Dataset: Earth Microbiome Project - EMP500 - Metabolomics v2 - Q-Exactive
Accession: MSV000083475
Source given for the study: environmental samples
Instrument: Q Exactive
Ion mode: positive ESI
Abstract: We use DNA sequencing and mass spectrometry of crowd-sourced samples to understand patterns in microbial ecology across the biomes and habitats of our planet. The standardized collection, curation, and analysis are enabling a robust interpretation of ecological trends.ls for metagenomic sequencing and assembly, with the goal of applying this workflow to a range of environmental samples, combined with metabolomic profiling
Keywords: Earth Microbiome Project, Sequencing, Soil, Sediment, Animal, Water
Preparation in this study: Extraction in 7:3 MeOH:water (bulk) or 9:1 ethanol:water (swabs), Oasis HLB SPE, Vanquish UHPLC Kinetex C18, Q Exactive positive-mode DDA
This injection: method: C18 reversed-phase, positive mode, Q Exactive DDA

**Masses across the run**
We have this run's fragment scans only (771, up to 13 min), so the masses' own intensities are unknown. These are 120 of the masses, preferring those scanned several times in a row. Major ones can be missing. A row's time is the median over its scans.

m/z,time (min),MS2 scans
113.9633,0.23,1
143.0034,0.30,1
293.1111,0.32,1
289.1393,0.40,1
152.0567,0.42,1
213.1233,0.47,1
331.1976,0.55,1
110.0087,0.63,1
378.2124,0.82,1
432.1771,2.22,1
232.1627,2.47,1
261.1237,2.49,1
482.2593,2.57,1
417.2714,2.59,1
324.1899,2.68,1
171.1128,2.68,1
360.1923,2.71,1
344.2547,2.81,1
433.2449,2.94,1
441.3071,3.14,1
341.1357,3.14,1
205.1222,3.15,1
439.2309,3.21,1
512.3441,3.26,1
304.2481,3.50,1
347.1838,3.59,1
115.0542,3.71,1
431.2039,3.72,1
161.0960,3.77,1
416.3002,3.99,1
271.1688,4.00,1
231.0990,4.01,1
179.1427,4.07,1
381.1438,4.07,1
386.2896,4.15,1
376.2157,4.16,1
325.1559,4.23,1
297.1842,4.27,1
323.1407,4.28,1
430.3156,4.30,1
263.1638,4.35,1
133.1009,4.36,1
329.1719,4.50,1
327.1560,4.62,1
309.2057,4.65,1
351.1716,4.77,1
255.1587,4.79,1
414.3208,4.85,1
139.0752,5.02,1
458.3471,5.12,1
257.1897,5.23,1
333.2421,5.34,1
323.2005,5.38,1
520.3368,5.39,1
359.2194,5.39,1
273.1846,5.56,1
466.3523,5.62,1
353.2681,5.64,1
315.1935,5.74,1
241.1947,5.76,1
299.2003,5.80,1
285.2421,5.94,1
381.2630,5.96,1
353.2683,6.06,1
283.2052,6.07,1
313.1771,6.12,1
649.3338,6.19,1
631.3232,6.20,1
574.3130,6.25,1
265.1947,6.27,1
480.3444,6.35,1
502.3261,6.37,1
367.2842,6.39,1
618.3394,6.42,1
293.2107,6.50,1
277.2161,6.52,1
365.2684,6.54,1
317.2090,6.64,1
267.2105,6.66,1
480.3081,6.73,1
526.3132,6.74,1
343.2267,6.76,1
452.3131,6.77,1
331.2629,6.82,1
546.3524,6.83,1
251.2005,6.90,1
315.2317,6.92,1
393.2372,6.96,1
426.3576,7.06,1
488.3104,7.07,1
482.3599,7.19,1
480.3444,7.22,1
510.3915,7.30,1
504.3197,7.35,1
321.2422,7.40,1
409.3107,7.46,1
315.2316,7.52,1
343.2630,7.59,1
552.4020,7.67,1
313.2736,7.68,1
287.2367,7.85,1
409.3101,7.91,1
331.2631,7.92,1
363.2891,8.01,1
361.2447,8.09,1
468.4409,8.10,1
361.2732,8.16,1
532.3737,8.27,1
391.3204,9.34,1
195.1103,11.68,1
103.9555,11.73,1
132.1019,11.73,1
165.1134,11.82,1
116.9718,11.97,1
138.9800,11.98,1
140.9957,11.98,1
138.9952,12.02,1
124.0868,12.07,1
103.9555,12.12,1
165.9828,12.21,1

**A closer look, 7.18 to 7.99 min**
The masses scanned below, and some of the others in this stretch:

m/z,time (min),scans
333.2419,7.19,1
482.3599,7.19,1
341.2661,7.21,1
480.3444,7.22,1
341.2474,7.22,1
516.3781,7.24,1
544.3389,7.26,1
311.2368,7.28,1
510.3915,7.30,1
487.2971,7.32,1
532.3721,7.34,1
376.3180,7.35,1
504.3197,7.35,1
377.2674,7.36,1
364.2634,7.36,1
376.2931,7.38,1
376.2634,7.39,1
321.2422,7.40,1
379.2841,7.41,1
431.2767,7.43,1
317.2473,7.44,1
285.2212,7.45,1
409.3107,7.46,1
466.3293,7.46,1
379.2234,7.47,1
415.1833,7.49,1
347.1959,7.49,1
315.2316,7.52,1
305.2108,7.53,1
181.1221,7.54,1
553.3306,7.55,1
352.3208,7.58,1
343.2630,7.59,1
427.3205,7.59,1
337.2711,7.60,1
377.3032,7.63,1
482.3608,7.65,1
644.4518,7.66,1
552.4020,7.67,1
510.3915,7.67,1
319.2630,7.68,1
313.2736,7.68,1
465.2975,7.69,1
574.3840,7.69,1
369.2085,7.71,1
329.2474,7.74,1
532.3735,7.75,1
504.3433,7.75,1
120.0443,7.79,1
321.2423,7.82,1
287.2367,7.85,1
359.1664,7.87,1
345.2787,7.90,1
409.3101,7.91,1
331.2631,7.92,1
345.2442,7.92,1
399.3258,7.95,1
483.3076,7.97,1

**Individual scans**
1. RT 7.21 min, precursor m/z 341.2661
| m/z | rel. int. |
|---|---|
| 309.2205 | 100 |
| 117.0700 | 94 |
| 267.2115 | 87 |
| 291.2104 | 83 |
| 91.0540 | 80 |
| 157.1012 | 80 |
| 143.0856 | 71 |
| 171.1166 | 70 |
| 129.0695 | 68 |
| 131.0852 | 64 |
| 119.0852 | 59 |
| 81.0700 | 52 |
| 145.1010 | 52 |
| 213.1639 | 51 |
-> Composition C18H38NaO4+; not identified further. Another ion of the same compound would help confirm this.

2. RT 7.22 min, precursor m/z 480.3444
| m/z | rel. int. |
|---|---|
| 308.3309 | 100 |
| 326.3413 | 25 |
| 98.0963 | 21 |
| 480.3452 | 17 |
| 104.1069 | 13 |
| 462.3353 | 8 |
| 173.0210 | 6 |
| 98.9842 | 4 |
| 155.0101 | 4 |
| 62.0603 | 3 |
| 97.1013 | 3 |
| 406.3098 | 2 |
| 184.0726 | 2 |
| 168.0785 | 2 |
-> Probably LPE O-19:1, C24H50NO6P, as [M+H]+. Confidence 0.89.
Peaks:
98.0963 = C6H12N+
98.9842 = H4O4P+
104.1069 = C5H14NO+
155.0101 = C3H8O5P+
173.0210 = C3H10O6P+
308.3309 = C21H42N+
326.3413 = C21H44NO+
462.3353 = C24H49NO5P+ loss of H2O
480.3452 = C24H51NO6P+ precursor

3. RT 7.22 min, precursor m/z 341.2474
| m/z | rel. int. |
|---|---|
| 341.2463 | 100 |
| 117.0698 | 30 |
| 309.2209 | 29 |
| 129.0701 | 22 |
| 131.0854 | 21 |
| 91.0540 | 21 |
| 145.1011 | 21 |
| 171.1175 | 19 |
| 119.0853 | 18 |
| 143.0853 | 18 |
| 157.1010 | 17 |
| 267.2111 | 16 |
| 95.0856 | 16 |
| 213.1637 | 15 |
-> Tentatively the lipid FA 22:6;O methyl ester (C23H34O3, [M+H-H2O]+). Confidence 0.57.
Peaks:
91.0540 = C7H7+
95.0856 = C7H11+
117.0698 = C9H9+
119.0853 = C9H11+
129.0701 = C10H9+
131.0854 = C10H11+
143.0853 = C11H11+
145.1011 = C11H13+
157.1010 = C12H13+
171.1175 = C13H15+
213.1637 = C16H21+
267.2111 = C20H27+ loss of C3H6O2
309.2209 = C22H29O+ loss of CH4O
341.2463 = C23H33O2+ precursor

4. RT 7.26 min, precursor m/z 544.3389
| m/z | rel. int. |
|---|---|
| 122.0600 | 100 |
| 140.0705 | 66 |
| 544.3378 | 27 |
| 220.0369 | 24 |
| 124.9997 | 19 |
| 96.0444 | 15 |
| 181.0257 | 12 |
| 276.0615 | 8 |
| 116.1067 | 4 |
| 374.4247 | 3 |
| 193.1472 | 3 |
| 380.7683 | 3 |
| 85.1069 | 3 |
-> Candidate ion formulas, none certain: C28H51NO7P+ 0.72. Top candidate: [M+H]+ of C28H50NO7P. Assuming C28H51NO7P+: fragments: 220.0369 C7H11NO5P+, 181.0257 C5H10O5P+, 140.0705 C7H10NO2+, 124.9997 C2H6O4P+, 122.0600 C7H8NO+, 116.1067 C6H14NO+, 96.0444 C5H6NO+. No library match.

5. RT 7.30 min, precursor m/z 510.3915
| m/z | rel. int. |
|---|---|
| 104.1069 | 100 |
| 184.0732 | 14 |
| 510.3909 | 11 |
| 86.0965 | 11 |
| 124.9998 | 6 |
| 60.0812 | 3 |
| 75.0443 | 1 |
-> LPC O-18:0, C26H56NO6P, [M+H]+ (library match). Compound class: ether lysophosphatidylcholine.
Peaks:
60.0812 = C3H10N+
75.0443 = C3H7O2+
86.0965 = C5H12N+
104.1069 = C5H14NO+
124.9998 = C2H6O4P+
184.0732 = C5H15NO4P+
510.3909 = C26H57NO6P+ precursor

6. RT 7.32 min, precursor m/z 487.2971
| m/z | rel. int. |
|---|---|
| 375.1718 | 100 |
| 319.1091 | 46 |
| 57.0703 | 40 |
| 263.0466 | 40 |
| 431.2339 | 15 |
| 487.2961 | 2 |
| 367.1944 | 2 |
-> Composition C29H44O4P+; not identified further. Confidence 0.95. Class: Organic phosphoric acids and derivatives.
Peaks:
57.0703 = C4H9+
263.0466 = C13H12O4P+
319.1091 = C17H20O4P+
375.1718 = C21H28O4P+
431.2339 = C25H36O4P+ loss of C4H8
487.2961 = C29H44O4P+ precursor

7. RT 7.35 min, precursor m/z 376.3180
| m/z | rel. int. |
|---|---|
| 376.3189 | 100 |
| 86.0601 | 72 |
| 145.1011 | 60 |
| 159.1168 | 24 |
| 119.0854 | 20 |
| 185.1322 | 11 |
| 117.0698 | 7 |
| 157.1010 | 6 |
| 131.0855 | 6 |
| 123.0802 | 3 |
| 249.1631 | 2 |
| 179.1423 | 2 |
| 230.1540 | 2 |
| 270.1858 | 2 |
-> Small ions: 159.1168 C12H15+, 157.1010 C12H13+, 145.1011 C11H13+, 131.0855 C10H11+, 119.0854 C9H11+, 117.0698 C9H9+, 86.0601 C4H8NO+. No confident formula. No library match.

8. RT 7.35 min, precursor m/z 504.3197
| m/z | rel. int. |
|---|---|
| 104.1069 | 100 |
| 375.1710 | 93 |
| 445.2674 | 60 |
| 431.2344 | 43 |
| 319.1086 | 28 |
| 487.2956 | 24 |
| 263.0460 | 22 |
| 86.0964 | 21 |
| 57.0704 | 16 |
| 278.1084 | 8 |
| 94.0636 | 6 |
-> Small ions: 104.1069 C5H14NO+, 86.0964 C5H12N+. Possible markers: 104.1069 (choline), 86.0964 (leucine or isoleucine immonium). No confident formula. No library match.

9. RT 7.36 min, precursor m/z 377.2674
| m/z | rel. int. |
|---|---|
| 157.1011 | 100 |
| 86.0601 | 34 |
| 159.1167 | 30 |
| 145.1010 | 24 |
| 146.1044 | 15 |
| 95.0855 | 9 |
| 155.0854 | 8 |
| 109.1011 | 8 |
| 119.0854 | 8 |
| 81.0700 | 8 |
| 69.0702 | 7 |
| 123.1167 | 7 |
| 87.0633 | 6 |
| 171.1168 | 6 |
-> Ion formula probably C23H37O4+. A better scan would help confirm this. Confidence 0.81.
Peaks:
69.0702 = C5H9+
81.0700 = C6H9+
95.0855 = C7H11+
109.1011 = C8H13+
119.0854 = C9H11+
123.1167 = C9H15+
145.1010 = C11H13+
155.0854 = C12H11+
157.1011 = C12H13+
159.1167 = C12H15+
171.1168 = C13H15+

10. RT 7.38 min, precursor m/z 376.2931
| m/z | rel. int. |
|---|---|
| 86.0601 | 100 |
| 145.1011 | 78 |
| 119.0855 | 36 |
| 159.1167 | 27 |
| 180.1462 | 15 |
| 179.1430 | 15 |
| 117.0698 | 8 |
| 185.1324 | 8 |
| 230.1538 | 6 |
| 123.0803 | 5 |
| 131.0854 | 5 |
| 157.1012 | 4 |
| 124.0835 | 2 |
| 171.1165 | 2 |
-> Small ions: 159.1167 C12H15+, 145.1011 C11H13+, 123.0803 C8H11O+, 119.0855 C9H11+, 117.0698 C9H9+, 86.0601 C4H8NO+. No confident formula. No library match.

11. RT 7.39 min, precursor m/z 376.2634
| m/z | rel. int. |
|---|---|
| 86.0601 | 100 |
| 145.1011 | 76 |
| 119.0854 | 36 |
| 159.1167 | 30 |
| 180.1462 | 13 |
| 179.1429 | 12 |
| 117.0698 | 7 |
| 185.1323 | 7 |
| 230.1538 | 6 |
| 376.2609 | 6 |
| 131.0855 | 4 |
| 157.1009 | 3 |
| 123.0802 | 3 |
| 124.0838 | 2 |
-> Ion formula probably C26H34NO+. Confidence 0.58.
Peaks:
86.0601 = C4H8NO+
117.0698 = C9H9+
119.0854 = C9H11+
131.0855 = C10H11+
145.1011 = C11H13+
159.1167 = C12H15+
179.1429 = C12H19O+
185.1323 = C14H17+
230.1538 = C15H20NO+
376.2609 = C26H34NO+ precursor

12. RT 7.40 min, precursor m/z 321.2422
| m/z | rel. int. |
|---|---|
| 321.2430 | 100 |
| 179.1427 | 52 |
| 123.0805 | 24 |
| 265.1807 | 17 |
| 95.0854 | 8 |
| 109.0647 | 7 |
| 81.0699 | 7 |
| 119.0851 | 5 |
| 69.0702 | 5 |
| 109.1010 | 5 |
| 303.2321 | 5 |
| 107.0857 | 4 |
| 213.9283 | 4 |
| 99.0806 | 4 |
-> Tentatively the lipid FA 20:4;O (C20H32O3, [M+H]+). Confidence 0.51.
Peaks:
69.0702 = C5H9+
81.0699 = C6H9+
95.0854 = C7H11+
99.0806 = C6H11O+
107.0857 = C8H11+
109.0647 = C7H9O+
109.1010 = C8H13+
119.0851 = C9H11+
123.0805 = C8H11O+
179.1427 = C12H19O+
265.1807 = C16H25O3+ loss of C4H8
303.2321 = C20H31O2+ loss of H2O
321.2430 = C20H33O3+ precursor

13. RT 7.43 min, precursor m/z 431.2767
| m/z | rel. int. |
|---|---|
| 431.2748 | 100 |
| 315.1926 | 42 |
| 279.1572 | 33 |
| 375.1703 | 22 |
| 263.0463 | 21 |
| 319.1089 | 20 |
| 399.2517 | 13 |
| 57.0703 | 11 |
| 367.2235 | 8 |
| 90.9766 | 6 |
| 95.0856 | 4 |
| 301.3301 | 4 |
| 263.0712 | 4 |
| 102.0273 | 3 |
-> Ion formula probably C24H40NaO5+. Confidence 0.77.
Peaks:
57.0703 = C4H9+
95.0856 = C7H11+
279.1572 = C14H24NaO4+
315.1926 = C18H28NaO3+
431.2748 = C24H40NaO5+ precursor

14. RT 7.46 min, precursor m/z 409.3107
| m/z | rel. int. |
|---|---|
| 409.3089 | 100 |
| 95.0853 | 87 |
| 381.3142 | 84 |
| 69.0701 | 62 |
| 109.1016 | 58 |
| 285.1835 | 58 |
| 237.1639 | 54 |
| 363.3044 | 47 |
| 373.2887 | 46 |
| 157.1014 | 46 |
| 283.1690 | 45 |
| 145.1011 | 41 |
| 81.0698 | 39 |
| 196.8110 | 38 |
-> Ion formula probably C28H41O2+. A better scan would help confirm this. Confidence 0.89.
Peaks:
69.0701 = C5H9+
81.0698 = C6H9+
95.0853 = C7H11+
109.1016 = C8H13+
145.1011 = C11H13+
157.1014 = C12H13+
237.1639 = C18H21+
283.1690 = C19H23O2+
363.3044 = C27H39+ loss of CH2O2
373.2887 = C28H37+ loss of 2 H2O
381.3142 = C27H41O+ loss of CO
409.3089 = C28H41O2+ precursor

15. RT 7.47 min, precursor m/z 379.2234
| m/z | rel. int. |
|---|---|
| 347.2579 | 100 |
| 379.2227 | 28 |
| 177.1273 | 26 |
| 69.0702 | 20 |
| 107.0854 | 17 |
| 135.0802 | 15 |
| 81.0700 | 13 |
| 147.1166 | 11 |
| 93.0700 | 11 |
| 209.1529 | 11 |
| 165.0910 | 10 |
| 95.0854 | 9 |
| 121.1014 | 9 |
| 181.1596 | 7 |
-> Small ions: 165.0910 C10H13O2+, 147.1166 C11H15+, 135.0802 C9H11O+, 121.1014 C9H13+, 107.0854 C8H11+, 95.0854 C7H11+, 93.0700 C7H9+, 81.0700 C6H9+, 69.0702 C5H9+. No confident formula. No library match.

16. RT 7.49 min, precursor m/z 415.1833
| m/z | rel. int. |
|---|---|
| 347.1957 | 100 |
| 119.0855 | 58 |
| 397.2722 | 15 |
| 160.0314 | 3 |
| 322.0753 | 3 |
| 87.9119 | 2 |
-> Small ions: 119.0855 C9H11+. Candidate ion formulas, none certain: C20H28N2NaO6+ 0.11. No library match.

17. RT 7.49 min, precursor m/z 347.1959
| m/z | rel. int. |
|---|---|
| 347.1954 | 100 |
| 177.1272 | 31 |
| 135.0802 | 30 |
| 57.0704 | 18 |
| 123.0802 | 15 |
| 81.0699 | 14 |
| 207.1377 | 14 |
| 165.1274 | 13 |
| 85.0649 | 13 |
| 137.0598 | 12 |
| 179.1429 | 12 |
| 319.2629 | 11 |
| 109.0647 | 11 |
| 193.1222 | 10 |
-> Small ions: 165.1274 C11H17O+, 137.0598 C8H9O2+, 135.0802 C9H11O+, 123.0802 C8H11O+, 109.0647 C7H9O+, 85.0649 C5H9O+, 81.0699 C6H9+, 57.0704 C4H9+. No confident formula. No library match.

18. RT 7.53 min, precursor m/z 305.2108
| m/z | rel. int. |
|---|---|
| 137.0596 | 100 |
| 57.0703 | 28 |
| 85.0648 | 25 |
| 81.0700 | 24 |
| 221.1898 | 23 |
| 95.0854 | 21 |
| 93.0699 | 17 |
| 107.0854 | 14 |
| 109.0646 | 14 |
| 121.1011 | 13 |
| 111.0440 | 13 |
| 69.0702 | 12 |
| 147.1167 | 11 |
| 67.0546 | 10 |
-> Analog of FA 18:4; mass difference +27.9949, +CO. Formula C19H28O3, [M+H]+. Treat the relationship as a lead only.
Peaks:
57.0703 = C4H9+
67.0546 = C5H7+
69.0702 = C5H9+
81.0700 = C6H9+
85.0648 = C5H9O+
93.0699 = C7H9+
95.0854 = C7H11+
107.0854 = C8H11+
109.0646 = C7H9O+
111.0440 = C6H7O2+
121.1011 = C9H13+
137.0596 = C8H9O2+
147.1167 = C11H15+

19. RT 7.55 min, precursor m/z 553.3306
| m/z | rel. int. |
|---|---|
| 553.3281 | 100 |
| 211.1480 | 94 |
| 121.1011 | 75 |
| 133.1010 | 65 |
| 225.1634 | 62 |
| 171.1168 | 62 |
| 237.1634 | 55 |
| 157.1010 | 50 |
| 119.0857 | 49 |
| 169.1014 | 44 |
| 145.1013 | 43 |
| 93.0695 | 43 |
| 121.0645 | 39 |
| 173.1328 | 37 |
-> Level 4: C37H45O4+.
Peaks:
93.0695 = C7H9+
119.0857 = C9H11+
121.0645 = C8H9O+
121.1011 = C9H13+
133.1010 = C10H13+
145.1013 = C11H13+
157.1010 = C12H13+
169.1014 = C13H13+
171.1168 = C13H15+
173.1328 = C13H17+
211.1480 = C16H19+
225.1634 = C17H21+
237.1634 = C18H21+
553.3281 = C37H45O4+ precursor

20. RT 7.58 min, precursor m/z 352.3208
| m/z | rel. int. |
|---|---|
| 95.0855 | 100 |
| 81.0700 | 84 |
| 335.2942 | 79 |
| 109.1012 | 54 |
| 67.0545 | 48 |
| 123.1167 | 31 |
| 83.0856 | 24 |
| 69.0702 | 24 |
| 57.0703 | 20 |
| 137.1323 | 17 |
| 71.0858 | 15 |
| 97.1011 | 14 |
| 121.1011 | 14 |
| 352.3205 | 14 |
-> Tentatively the lipid FA 22:3 (C22H38O2, [M+NH4]+). Confidence 0.54.
Peaks:
57.0703 = C4H9+
67.0545 = C5H7+
69.0702 = C5H9+
71.0858 = C5H11+
81.0700 = C6H9+
83.0856 = C6H11+
95.0855 = C7H11+
97.1011 = C7H13+
109.1012 = C8H13+
121.1011 = C9H13+
123.1167 = C9H15+
137.1323 = C10H17+
335.2942 = C22H39O2+ loss of NH3
352.3205 = C22H42NO2+ precursor

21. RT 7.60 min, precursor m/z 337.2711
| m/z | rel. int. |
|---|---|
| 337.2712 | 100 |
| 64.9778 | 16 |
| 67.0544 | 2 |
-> Composition C19H38NaO3+; not identified further. Another ion of the same compound would help confirm this.

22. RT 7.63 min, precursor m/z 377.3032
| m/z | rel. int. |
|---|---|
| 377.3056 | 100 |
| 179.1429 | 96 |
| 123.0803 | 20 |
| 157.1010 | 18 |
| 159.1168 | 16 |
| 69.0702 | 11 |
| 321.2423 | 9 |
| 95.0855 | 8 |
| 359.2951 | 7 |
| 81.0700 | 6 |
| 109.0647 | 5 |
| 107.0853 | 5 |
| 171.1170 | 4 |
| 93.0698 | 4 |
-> Ion formula probably C24H41O3+. Confidence 0.72.
Peaks:
69.0702 = C5H9+
81.0700 = C6H9+
93.0698 = C7H9+
95.0855 = C7H11+
107.0853 = C8H11+
109.0647 = C7H9O+
123.0803 = C8H11O+
157.1010 = C12H13+
159.1168 = C12H15+
171.1170 = C13H15+
179.1429 = C12H19O+
321.2423 = C20H33O3+ loss of C4H8
359.2951 = C24H39O2+ loss of H2O
377.3056 = C24H41O3+ precursor

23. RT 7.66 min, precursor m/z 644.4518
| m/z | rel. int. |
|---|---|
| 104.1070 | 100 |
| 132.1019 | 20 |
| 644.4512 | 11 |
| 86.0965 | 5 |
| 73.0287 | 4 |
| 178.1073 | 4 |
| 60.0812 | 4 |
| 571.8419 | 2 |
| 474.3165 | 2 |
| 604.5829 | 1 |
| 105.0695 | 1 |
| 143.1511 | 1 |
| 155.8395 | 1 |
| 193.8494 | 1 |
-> Candidate ion formulas, none certain: C38H62NO7+ 0.86. Top candidate: [M+H]+ of C38H61NO7. Assuming C38H62NO7+: fragment formulas: 178.1073 C7H16NO4+, 132.1019 C6H14NO2+, 104.1070 C5H14NO+, 86.0965 C5H12N+, 73.0287 C3H5O2+, 60.0812 C3H10N+. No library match.

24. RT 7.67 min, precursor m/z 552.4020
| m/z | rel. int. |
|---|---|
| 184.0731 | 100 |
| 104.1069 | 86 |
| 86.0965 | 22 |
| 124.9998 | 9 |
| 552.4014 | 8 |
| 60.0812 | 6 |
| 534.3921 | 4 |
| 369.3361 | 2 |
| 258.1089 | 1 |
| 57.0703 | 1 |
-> Fragments are those of a lysophosphatidylcholine. Mass fits LPC 20:0, C28H58NO7P, as [M+H]+.
Peaks:
60.0812 = C3H10N+
86.0965 = C5H12N+
104.1069 = C5H14NO+
124.9998 = C2H6O4P+
184.0731 = C5H15NO4P+
552.4014 = C28H59NO7P+ precursor

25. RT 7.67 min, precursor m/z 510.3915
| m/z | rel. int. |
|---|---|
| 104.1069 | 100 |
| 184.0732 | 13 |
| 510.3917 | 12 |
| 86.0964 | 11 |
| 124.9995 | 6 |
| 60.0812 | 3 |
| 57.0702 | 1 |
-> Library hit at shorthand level: LPC O-18:0 | C26H56NO6P | [M+H]+. Class: ether lysophosphatidylcholine.
Peaks:
57.0702 = C4H9+
60.0812 = C3H10N+
86.0964 = C5H12N+
104.1069 = C5H14NO+
124.9995 = C2H6O4P+
184.0732 = C5H15NO4P+
510.3917 = C26H57NO6P+ precursor

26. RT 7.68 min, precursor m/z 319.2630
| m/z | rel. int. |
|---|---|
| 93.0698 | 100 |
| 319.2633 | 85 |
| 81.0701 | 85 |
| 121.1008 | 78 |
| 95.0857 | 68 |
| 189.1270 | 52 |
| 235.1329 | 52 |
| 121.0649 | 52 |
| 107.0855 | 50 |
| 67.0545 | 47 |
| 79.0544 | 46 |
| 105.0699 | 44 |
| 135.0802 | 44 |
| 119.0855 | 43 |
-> Tentatively the lipid FA 20:3;O methyl ester (C21H36O3, [M+H-H2O]+). Confidence 0.70.
Peaks:
67.0545 = C5H7+
79.0544 = C6H7+
81.0701 = C6H9+
93.0698 = C7H9+
95.0857 = C7H11+
105.0699 = C8H9+
107.0855 = C8H11+
119.0855 = C9H11+
121.0649 = C8H9O+
121.1008 = C9H13+
135.0802 = C9H11O+
189.1270 = C13H17O+
319.2633 = C21H35O2+ precursor

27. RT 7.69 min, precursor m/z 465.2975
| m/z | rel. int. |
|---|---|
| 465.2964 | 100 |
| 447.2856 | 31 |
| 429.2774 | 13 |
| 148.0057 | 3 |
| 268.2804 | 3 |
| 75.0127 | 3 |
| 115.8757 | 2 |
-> Ion formula probably C28H42NaO4+. Confidence 0.66.
Peaks:
447.2856 = C28H40NaO3+ loss of H2O
465.2964 = C28H42NaO4+ precursor

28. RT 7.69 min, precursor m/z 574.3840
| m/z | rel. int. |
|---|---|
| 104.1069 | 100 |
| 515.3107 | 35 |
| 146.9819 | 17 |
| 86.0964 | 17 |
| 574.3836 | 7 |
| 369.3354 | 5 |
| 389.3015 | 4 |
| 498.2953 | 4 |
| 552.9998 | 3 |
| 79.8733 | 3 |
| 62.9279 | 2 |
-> Elutes with scan 24, and together they fit one molecule, C28H58NO7P, as [M+H]+ there and [M+Na]+ here. So this ion is probably C28H58NNaO7P+.
Peaks:
86.0964 = C5H12N+
104.1069 = C5H14NO+
146.9819 = C2H5NaO4P+
369.3354 = C23H45O3+
515.3107 = C25H49NaO7P+ loss of C3H9N
574.3836 = C28H58NNaO7P+ precursor

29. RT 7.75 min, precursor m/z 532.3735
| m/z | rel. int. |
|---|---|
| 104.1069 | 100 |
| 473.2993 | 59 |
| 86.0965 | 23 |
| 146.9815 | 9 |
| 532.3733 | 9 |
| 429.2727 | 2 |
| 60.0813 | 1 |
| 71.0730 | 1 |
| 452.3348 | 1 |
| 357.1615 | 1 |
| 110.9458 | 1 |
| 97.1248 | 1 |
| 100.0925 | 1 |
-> Elutes with scan 25, and together they fit one molecule, C26H56NO6P, as [M+H]+ there and [M+Na]+ here. C26H56NO6P, seen as [M+Na]+: LPC O-18:0. (ether lysophosphatidylcholine).
Peaks:
60.0813 = C3H10N+
86.0965 = C5H12N+
104.1069 = C5H14NO+
146.9815 = C2H5NaO4P+
473.2993 = C23H47NaO6P+ loss of C3H9N
532.3733 = C26H56NNaO6P+ precursor

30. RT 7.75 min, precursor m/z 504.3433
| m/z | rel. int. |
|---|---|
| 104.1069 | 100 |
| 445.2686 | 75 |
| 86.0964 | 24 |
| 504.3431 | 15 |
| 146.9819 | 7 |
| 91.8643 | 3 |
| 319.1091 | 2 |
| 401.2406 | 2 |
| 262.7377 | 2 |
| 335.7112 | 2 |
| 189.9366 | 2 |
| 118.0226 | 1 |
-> Tentatively the lipid LPC O-16:0 (C24H52NO6P, [M+Na]+). Confidence 0.64.
Peaks:
86.0964 = C5H12N+
104.1069 = C5H14NO+
146.9819 = C2H5NaO4P+
445.2686 = C21H43NaO6P+ loss of C3H9N
504.3431 = C24H52NNaO6P+ precursor

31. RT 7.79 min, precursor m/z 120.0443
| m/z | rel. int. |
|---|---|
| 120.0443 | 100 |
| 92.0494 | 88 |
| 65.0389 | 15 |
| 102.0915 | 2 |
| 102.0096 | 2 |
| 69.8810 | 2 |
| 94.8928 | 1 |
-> Composition C7H6NO+; not identified further. Confidence 1.00.
Peaks:
65.0389 = C5H5+ loss of C2HNO
92.0494 = C6H6N+ loss of CO
120.0443 = C7H6NO+ precursor

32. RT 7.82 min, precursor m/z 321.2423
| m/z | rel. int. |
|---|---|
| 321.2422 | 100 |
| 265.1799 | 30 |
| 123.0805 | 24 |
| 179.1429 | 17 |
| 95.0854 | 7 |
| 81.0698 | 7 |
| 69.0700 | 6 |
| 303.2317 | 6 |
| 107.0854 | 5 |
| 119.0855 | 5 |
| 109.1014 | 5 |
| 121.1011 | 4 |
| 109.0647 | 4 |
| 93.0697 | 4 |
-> Composition C20H33O3+; not identified further. Confidence 1.00.
Peaks:
69.0700 = C5H9+
81.0698 = C6H9+
93.0697 = C7H9+
95.0854 = C7H11+
107.0854 = C8H11+
109.0647 = C7H9O+
109.1014 = C8H13+
119.0855 = C9H11+
121.1011 = C9H13+
123.0805 = C8H11O+
179.1429 = C12H19O+
265.1799 = C16H25O3+ loss of C4H8
303.2317 = C20H31O2+ loss of H2O
321.2422 = C20H33O3+ precursor

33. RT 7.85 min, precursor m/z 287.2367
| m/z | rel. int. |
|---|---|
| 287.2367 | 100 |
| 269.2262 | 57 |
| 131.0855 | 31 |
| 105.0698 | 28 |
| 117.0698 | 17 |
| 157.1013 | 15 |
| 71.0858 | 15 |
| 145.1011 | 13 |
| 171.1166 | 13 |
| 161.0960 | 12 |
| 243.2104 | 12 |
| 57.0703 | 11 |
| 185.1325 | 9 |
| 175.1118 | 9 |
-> Ion C20H31O+, likely [M+H-H2O]+ of C20H32O2; structure open. Confidence 0.86.
Peaks:
57.0703 = C4H9+
71.0858 = C5H11+
105.0698 = C8H9+
117.0698 = C9H9+
131.0855 = C10H11+
145.1011 = C11H13+
157.1013 = C12H13+
161.0960 = C11H13O+
171.1166 = C13H15+
175.1118 = C12H15O+
185.1325 = C14H17+
243.2104 = C18H27+ loss of C2H4O
269.2262 = C20H29+ loss of H2O
287.2367 = C20H31O+ precursor

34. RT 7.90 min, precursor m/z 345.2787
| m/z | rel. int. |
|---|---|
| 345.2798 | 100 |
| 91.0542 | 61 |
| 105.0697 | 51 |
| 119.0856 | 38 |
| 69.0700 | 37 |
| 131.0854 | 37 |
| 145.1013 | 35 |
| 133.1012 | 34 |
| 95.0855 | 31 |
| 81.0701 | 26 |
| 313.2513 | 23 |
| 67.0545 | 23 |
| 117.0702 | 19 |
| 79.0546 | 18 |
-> Tentatively the lipid FA 22:4;O methyl ester (C23H38O3, [M+H-H2O]+). Confidence 0.56.
Peaks:
67.0545 = C5H7+
69.0700 = C5H9+
79.0546 = C6H7+
81.0701 = C6H9+
91.0542 = C7H7+
95.0855 = C7H11+
105.0697 = C8H9+
117.0702 = C9H9+
119.0856 = C9H11+
131.0854 = C10H11+
133.1012 = C10H13+
145.1013 = C11H13+
345.2798 = C23H37O2+ precursor

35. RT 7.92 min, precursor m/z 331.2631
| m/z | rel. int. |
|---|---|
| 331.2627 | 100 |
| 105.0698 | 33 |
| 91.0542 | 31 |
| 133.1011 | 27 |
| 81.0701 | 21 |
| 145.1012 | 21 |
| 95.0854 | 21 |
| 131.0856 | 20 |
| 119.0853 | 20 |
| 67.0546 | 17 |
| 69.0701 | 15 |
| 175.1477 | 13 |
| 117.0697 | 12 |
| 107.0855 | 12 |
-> Ion C22H35O2+, likely [M+H]+ of C22H34O2; structure open. Confidence 0.78. Class: Fatty Acyls.
Peaks:
67.0546 = C5H7+
69.0701 = C5H9+
81.0701 = C6H9+
91.0542 = C7H7+
95.0854 = C7H11+
105.0698 = C8H9+
107.0855 = C8H11+
117.0697 = C9H9+
119.0853 = C9H11+
131.0856 = C10H11+
133.1011 = C10H13+
145.1012 = C11H13+
175.1477 = C13H19+
331.2627 = C22H35O2+ precursor

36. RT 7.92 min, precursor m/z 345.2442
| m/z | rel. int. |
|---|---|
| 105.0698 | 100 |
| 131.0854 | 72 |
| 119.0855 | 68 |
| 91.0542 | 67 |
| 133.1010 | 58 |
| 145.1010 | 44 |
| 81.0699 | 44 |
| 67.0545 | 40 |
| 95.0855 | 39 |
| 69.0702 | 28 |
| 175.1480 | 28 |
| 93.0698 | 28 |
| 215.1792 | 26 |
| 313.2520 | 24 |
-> Small ions: 145.1010 C11H13+, 133.1010 C10H13+, 131.0854 C10H11+, 119.0855 C9H11+, 105.0698 C8H9+, 95.0855 C7H11+, 93.0698 C7H9+, 91.0542 C7H7+, 81.0699 C6H9+, 69.0702 C5H9+, 67.0545 C5H7+. Possible markers: 91.0542 (benzyl or tropylium). No confident formula. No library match.

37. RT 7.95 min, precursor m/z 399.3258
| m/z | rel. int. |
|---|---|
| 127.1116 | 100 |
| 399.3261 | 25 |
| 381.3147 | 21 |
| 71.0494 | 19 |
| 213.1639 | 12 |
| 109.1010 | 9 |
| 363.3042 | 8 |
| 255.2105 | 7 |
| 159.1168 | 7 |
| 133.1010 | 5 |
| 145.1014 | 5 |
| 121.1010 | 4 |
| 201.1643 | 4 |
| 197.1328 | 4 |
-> Ion formula probably C27H43O2+. Confidence 0.54. Class: Steroids and steroid derivatives.
Peaks:
71.0494 = C4H7O+
109.1010 = C8H13+
121.1010 = C9H13+
127.1116 = C8H15O+
133.1010 = C10H13+
145.1014 = C11H13+
159.1168 = C12H15+
201.1643 = C15H21+
213.1639 = C16H21+
255.2105 = C19H27+
363.3042 = C27H39+ loss of 2 H2O
381.3147 = C27H41O+ loss of H2O
399.3261 = C27H43O2+ precursor

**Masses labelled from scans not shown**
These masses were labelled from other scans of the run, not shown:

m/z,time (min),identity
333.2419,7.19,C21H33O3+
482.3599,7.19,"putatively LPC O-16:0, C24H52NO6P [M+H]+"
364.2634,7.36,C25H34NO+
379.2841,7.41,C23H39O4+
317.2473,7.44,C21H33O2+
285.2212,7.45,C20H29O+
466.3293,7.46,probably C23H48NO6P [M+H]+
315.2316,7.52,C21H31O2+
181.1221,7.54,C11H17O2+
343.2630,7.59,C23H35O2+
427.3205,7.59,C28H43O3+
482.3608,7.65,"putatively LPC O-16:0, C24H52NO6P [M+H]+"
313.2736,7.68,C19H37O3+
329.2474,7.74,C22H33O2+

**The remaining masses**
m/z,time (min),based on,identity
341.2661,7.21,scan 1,probably C18H38NaO4+
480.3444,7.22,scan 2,"likely LPE O-19:1, C24H50NO6P [M+H]+"
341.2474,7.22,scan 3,"tentatively FA 22:6;O methyl ester, C23H34O3 [M+H-H2O]+"
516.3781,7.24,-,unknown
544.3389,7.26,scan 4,unknown
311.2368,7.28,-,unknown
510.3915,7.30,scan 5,"putatively LPC O-18:0, C26H56NO6P [M+H]+"
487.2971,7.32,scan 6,C29H44O4P+
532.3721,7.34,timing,probably [M+Na]+ of the molecule that gives 510.3915 (putatively LPC O-18:0)
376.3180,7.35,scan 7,unknown
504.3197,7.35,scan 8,unknown
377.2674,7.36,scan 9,tentatively C23H37O4+
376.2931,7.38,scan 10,unknown
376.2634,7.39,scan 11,tentatively C26H34NO+
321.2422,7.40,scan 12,"tentatively FA 20:4;O, C20H32O3 [M+H]+"
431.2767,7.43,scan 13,tentatively C24H40NaO5+
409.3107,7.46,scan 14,tentatively C28H41O2+
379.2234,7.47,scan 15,unknown
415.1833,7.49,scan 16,unknown
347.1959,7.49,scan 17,unknown
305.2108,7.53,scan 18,probably C19H28O3 [M+H]+
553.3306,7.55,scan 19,C37H45O4+
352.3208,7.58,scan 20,"tentatively FA 22:3, C22H38O2 [M+NH4]+"
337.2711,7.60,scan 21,probably C19H38NaO3+
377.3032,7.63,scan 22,tentatively C24H41O3+
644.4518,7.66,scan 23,unknown
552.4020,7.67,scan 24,"LPC 20:0, C28H58NO7P [M+H]+"
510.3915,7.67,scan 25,"putatively LPC O-18:0, C26H56NO6P [M+H]+"
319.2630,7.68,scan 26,"tentatively FA 20:3;O methyl ester, C21H36O3 [M+H-H2O]+"
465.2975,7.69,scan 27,tentatively C28H42NaO4+
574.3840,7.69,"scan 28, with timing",probably [M+Na]+ of the molecule that gives 552.4020 (LPC 20:0)
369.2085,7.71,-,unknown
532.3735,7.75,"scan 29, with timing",probably [M+Na]+ of the molecule that gives 510.3915 (putatively LPC O-18:0)
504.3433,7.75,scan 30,"tentatively LPC O-16:0, C24H52NO6P [M+Na]+"
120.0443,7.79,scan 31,C7H6NO+
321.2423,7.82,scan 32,C20H33O3+
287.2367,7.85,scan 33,probably C20H32O2 [M+H-H2O]+
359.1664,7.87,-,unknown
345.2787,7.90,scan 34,"tentatively FA 22:4;O methyl ester, C23H38O3 [M+H-H2O]+"
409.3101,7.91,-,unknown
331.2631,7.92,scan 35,probably C22H34O2 [M+H]+
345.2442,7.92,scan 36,unknown
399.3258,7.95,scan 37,tentatively C27H43O2+
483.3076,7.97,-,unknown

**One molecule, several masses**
- At 7.30 min, 2 masses probably come from one molecule, putatively LPC O-18:0 (C26H56NO6P): 510.3915 [M+H]+ and 532.3721 [M+Na]+.
- At 7.67 min, 2 masses probably come from one molecule, LPC 20:0 (C28H58NO7P): 552.4020 [M+H]+ and 574.3840 [M+Na]+.
- At 7.67 min, 2 masses probably come from one molecule, putatively LPC O-18:0 (C26H56NO6P): 510.3915 [M+H]+ and 532.3735 [M+Na]+.